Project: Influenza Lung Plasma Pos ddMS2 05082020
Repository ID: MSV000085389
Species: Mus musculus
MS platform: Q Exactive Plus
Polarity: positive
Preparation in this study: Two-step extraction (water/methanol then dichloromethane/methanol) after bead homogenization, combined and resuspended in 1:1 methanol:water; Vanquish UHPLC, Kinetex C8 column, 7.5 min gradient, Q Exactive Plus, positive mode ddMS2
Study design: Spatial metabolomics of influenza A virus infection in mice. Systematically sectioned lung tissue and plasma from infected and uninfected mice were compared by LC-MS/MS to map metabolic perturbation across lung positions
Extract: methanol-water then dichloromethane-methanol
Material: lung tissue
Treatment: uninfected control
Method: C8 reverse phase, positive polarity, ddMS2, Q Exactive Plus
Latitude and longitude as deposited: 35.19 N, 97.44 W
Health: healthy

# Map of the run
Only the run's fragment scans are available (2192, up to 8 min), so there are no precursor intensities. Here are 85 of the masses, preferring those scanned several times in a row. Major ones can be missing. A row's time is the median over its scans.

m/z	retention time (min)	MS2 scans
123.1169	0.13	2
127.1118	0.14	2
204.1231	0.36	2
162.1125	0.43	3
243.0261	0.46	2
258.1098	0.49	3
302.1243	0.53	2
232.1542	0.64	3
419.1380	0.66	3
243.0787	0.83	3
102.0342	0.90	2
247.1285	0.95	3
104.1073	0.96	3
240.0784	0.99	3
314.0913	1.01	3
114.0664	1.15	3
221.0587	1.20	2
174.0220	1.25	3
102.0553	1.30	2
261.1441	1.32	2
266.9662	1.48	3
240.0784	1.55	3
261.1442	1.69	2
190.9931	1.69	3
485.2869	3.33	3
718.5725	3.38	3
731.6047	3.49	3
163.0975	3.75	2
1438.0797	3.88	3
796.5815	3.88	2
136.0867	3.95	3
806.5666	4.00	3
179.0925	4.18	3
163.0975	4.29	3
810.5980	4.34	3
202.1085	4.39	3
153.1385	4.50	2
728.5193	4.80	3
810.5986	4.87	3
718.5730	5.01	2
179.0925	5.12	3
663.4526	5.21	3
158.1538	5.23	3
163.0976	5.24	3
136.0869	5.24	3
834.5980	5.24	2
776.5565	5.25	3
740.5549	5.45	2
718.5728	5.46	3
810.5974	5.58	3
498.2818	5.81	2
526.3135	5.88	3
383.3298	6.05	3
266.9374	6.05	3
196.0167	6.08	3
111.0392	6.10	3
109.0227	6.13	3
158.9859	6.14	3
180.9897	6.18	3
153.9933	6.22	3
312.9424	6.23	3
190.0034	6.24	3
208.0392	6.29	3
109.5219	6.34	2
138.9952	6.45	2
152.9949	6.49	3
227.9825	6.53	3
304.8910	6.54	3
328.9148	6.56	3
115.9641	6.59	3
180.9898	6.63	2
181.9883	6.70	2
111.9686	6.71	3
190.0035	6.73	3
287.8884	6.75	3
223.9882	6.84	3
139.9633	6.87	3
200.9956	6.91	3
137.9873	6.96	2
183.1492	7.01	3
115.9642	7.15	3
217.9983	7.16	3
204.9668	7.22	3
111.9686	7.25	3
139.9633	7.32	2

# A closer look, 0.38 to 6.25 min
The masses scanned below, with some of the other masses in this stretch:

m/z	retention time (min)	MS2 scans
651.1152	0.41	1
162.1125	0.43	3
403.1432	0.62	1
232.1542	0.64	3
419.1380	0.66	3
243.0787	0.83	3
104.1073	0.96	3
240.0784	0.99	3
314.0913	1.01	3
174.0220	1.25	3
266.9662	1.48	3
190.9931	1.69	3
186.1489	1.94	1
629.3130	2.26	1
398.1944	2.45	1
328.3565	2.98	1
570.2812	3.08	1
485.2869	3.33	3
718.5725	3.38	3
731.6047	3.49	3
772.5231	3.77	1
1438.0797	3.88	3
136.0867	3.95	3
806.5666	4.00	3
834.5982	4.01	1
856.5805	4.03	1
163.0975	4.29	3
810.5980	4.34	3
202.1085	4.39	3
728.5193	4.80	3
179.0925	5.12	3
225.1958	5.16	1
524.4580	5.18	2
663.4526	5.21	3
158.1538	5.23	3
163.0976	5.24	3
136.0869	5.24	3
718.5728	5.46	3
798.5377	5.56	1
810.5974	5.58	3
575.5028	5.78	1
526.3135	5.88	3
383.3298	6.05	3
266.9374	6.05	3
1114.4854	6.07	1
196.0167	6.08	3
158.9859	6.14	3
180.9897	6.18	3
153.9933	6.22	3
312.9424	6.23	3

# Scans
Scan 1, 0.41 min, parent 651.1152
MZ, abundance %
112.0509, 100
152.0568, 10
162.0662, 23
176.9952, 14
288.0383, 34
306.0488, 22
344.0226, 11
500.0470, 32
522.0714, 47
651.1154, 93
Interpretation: Small ions: 112.0509 C4H6N3O+.

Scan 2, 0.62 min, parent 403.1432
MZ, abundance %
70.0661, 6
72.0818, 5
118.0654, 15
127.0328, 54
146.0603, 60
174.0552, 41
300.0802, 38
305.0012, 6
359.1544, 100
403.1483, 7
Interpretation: Formula candidates: C19H23N4O4S+ 0.71. The first would be C19H22N4O4S as [M+H]+. Assuming C19H23N4O4S+: assigned product ions: 359.1544 C18H23N4O2S+, 300.0802 C15H14N3O2S+, 174.0552 C10H8NO2+, 146.0603 C9H8NO+, 127.0328 C5H7N2S+, 118.0654 C8H8N+, 72.0818 C4H10N+, 70.0661 C4H8N+.

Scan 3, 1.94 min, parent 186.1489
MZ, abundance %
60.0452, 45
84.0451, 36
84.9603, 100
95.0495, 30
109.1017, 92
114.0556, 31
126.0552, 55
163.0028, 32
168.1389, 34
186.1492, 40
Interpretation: Ion formula C10H20NO2+; adduct and structure open. A better scan would help confirm this.

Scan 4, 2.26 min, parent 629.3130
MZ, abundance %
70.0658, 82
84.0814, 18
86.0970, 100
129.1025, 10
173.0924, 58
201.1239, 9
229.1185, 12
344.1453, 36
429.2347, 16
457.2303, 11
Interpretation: Likely formula C27H44N6O11 ([M+H]+, ion C27H45N6O11+). (p = 0.88). Class: Polypeptides.
Peaks:
  457.2303 C20H33N4O8+
  229.1185 C10H17N2O4+
  201.1239 C9H17N2O3+
  173.0924 C7H13N2O3+
  129.1025 C6H13N2O+
  86.0970 C5H12N+
  84.0814 C5H10N+
  70.0658 C4H8N+

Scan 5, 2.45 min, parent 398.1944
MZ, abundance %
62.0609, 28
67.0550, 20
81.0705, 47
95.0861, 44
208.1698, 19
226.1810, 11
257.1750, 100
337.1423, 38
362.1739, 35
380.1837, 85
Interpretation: Small ions: 95.0861 C7H11+, 81.0705 C6H9+, 67.0550 C5H7+, 62.0609 C2H8NO+. Formula candidates: C21H29NNaO5+ 0.16.

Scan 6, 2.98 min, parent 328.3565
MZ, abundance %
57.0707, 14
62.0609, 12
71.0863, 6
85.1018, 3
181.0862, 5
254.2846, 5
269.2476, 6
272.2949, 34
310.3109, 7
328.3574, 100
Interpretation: Ion formula probably C21H46NO+. May be an in-source fragment. (p = 0.67).
Peaks:
  328.3574 C21H46NO+ precursor
  272.2949 C17H38NO+ (C4H8 lost)
  254.2846 C17H36N+ (C4H10O lost)
  85.1018 C6H13+
  71.0863 C5H11+
  62.0609 C2H8NO+
  57.0707 C4H9+

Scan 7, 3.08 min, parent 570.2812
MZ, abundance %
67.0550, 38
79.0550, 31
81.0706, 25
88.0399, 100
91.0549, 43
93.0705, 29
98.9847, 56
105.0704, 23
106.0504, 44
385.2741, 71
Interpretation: Likely the lipid LPS 22:6 (C28H44NO9P, [M+H]+). (p = 0.85).
Peaks:
  106.0504 C3H8NO3+
  105.0704 C8H9+
  98.9847 H4O4P+
  93.0705 C7H9+
  91.0549 C7H7+
  88.0399 C3H6NO2+
  81.0706 C6H9+
  79.0550 C6H7+
  67.0550 C5H7+

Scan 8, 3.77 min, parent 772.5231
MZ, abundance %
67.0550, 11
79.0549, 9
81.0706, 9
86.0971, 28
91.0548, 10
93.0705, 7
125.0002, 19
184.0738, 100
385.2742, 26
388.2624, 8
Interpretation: Small ions: 93.0705 C7H9+, 91.0548 C7H7+, 86.0971 C5H12N+, 81.0706 C6H9+, 79.0549 C6H7+, 67.0550 C5H7+.

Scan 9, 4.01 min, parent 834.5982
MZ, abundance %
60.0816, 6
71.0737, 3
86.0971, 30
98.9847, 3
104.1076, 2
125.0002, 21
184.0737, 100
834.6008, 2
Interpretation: PC 40:6, C48H84NO8P, [M+H]+; phosphatidylcholine by its class-specific fragments. Sum composition; the individual chains are not resolved.
Peaks:
  834.6008 C48H85NO8P+ precursor
  184.0737 C5H15NO4P+
  125.0002 C2H6O4P+
  86.0971 C5H12N+
  60.0816 C3H10N+

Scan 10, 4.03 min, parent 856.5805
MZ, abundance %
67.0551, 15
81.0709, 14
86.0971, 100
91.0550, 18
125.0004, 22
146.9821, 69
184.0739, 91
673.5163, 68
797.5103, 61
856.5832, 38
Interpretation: Comes out with scan 9, and the two masses fit one molecule, C48H84NO8P, as [M+H]+ there and [M+Na]+ here. That would make the ion C48H84NNaO8P+.
Peaks:
  856.5832 C48H84NNaO8P+ precursor
  797.5103 C45H75NaO8P+ (C3H9N lost)
  146.9821 C2H5NaO4P+
  91.0550 C7H7+
  86.0971 C5H12N+
  81.0709 C6H9+
  67.0551 C5H7+

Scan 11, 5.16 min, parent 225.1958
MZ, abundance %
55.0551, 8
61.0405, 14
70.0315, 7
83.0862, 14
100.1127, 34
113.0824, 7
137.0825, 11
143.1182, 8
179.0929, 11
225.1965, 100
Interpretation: Best structure, with high confidence: Dicyclohexylurea, O=C(NC1CCCCC1)NC1CCCCC1 (C13H24N2O, [M+H]+).

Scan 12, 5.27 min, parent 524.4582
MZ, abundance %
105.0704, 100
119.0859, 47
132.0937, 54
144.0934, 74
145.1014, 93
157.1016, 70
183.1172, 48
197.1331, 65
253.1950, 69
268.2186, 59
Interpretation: Small ions: 157.1016 C12H13+, 145.1014 C11H13+, 119.0859 C9H11+, 105.0704 C8H9+.

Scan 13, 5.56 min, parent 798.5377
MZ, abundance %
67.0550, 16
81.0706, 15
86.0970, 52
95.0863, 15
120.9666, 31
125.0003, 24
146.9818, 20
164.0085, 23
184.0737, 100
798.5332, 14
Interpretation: Ion formula probably C45H78NNaO7P+. This ion alone may not settle the call. (p = 0.69).
Peaks:
  164.0085 C2H8NNaO4P+
  146.9818 C2H5NaO4P+
  95.0863 C7H11+
  86.0970 C5H12N+
  81.0706 C6H9+
  67.0550 C5H7+

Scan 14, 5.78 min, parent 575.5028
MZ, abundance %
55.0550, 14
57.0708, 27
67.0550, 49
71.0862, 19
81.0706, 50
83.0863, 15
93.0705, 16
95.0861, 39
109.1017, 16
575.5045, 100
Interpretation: Small ions: 109.1017 C8H13+, 95.0861 C7H11+, 93.0705 C7H9+, 83.0863 C6H11+, 81.0706 C6H9+, 71.0862 C5H11+, 67.0550 C5H7+, 57.0708 C4H9+, 55.0550 C4H7+.

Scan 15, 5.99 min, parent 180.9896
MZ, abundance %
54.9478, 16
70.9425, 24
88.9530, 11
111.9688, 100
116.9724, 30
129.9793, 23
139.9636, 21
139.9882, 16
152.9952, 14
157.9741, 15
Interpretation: Likely inorganic or metal-containing ion. (p = 0.80)

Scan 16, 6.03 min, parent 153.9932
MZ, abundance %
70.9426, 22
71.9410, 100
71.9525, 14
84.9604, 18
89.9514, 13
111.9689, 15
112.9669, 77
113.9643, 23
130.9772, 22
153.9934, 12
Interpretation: Likely inorganic or metal-containing ion. (p = 0.80)

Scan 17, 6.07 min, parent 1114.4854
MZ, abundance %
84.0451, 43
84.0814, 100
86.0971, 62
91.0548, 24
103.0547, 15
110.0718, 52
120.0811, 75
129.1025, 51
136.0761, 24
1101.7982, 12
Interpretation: Small ions: 136.0761 C8H10NO+, 120.0811 C8H10N+, 110.0718 C5H8N3+, 103.0547 C8H7+, 91.0548 C7H7+, 86.0971 C5H12N+, 84.0814 C5H10N+, 84.0451 C4H6NO+. Possible markers: 136.0761 (tyrosine immonium), 120.0811 (phenylalanine immonium), 110.0718 (histidine immonium).

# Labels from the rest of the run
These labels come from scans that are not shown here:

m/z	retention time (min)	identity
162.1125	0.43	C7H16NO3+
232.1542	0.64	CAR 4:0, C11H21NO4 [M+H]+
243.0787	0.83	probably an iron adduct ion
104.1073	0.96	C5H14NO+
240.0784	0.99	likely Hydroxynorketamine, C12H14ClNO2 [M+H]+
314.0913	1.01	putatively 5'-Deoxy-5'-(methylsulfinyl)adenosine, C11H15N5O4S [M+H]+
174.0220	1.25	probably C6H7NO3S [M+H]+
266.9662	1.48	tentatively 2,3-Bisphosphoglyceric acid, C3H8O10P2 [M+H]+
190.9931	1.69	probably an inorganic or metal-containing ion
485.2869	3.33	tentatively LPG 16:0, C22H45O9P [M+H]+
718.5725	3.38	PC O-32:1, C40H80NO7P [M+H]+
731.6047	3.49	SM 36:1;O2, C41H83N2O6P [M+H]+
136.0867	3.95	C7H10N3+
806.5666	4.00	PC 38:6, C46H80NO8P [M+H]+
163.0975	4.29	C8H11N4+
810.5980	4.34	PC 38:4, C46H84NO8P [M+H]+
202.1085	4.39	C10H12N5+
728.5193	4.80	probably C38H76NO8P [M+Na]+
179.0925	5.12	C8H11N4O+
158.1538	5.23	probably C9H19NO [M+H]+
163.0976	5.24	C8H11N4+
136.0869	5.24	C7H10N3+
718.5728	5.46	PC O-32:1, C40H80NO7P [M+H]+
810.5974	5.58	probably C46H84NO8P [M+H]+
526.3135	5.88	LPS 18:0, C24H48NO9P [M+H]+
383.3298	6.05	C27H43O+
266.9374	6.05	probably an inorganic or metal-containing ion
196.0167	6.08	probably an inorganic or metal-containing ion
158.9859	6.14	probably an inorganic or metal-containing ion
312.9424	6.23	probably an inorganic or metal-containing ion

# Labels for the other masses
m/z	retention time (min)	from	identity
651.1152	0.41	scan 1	not assigned
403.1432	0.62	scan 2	not assigned
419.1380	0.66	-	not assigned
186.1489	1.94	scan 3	probably C10H20NO2+
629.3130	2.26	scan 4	probably C27H44N6O11 [M+H]+
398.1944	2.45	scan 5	not assigned
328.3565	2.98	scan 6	tentatively C21H46NO+
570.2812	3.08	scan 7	likely LPS 22:6, C28H44NO9P [M+H]+
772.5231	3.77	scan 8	not assigned
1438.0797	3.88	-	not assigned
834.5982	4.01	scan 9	PC 40:6, C48H84NO8P [M+H]+
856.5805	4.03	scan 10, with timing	probably [M+Na]+ of the molecule that gives 834.5982 (PC 40:6)
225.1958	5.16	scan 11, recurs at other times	likely Dicyclohexylurea, C13H24N2O [M+H]+, usually a lab contaminant (perhaps background, or a peak's tail)
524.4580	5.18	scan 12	not assigned
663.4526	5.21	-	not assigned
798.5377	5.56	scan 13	tentatively C45H78NNaO7P+
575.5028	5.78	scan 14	not assigned
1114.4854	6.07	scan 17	not assigned
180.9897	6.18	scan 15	probably an inorganic or metal-containing ion
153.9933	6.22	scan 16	probably an inorganic or metal-containing ion

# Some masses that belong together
- At 4.01 min, 2 masses probably come from one molecule, PC 40:6 (C48H84NO8P): 834.5982 [M+H]+ and 856.5805 [M+Na]+.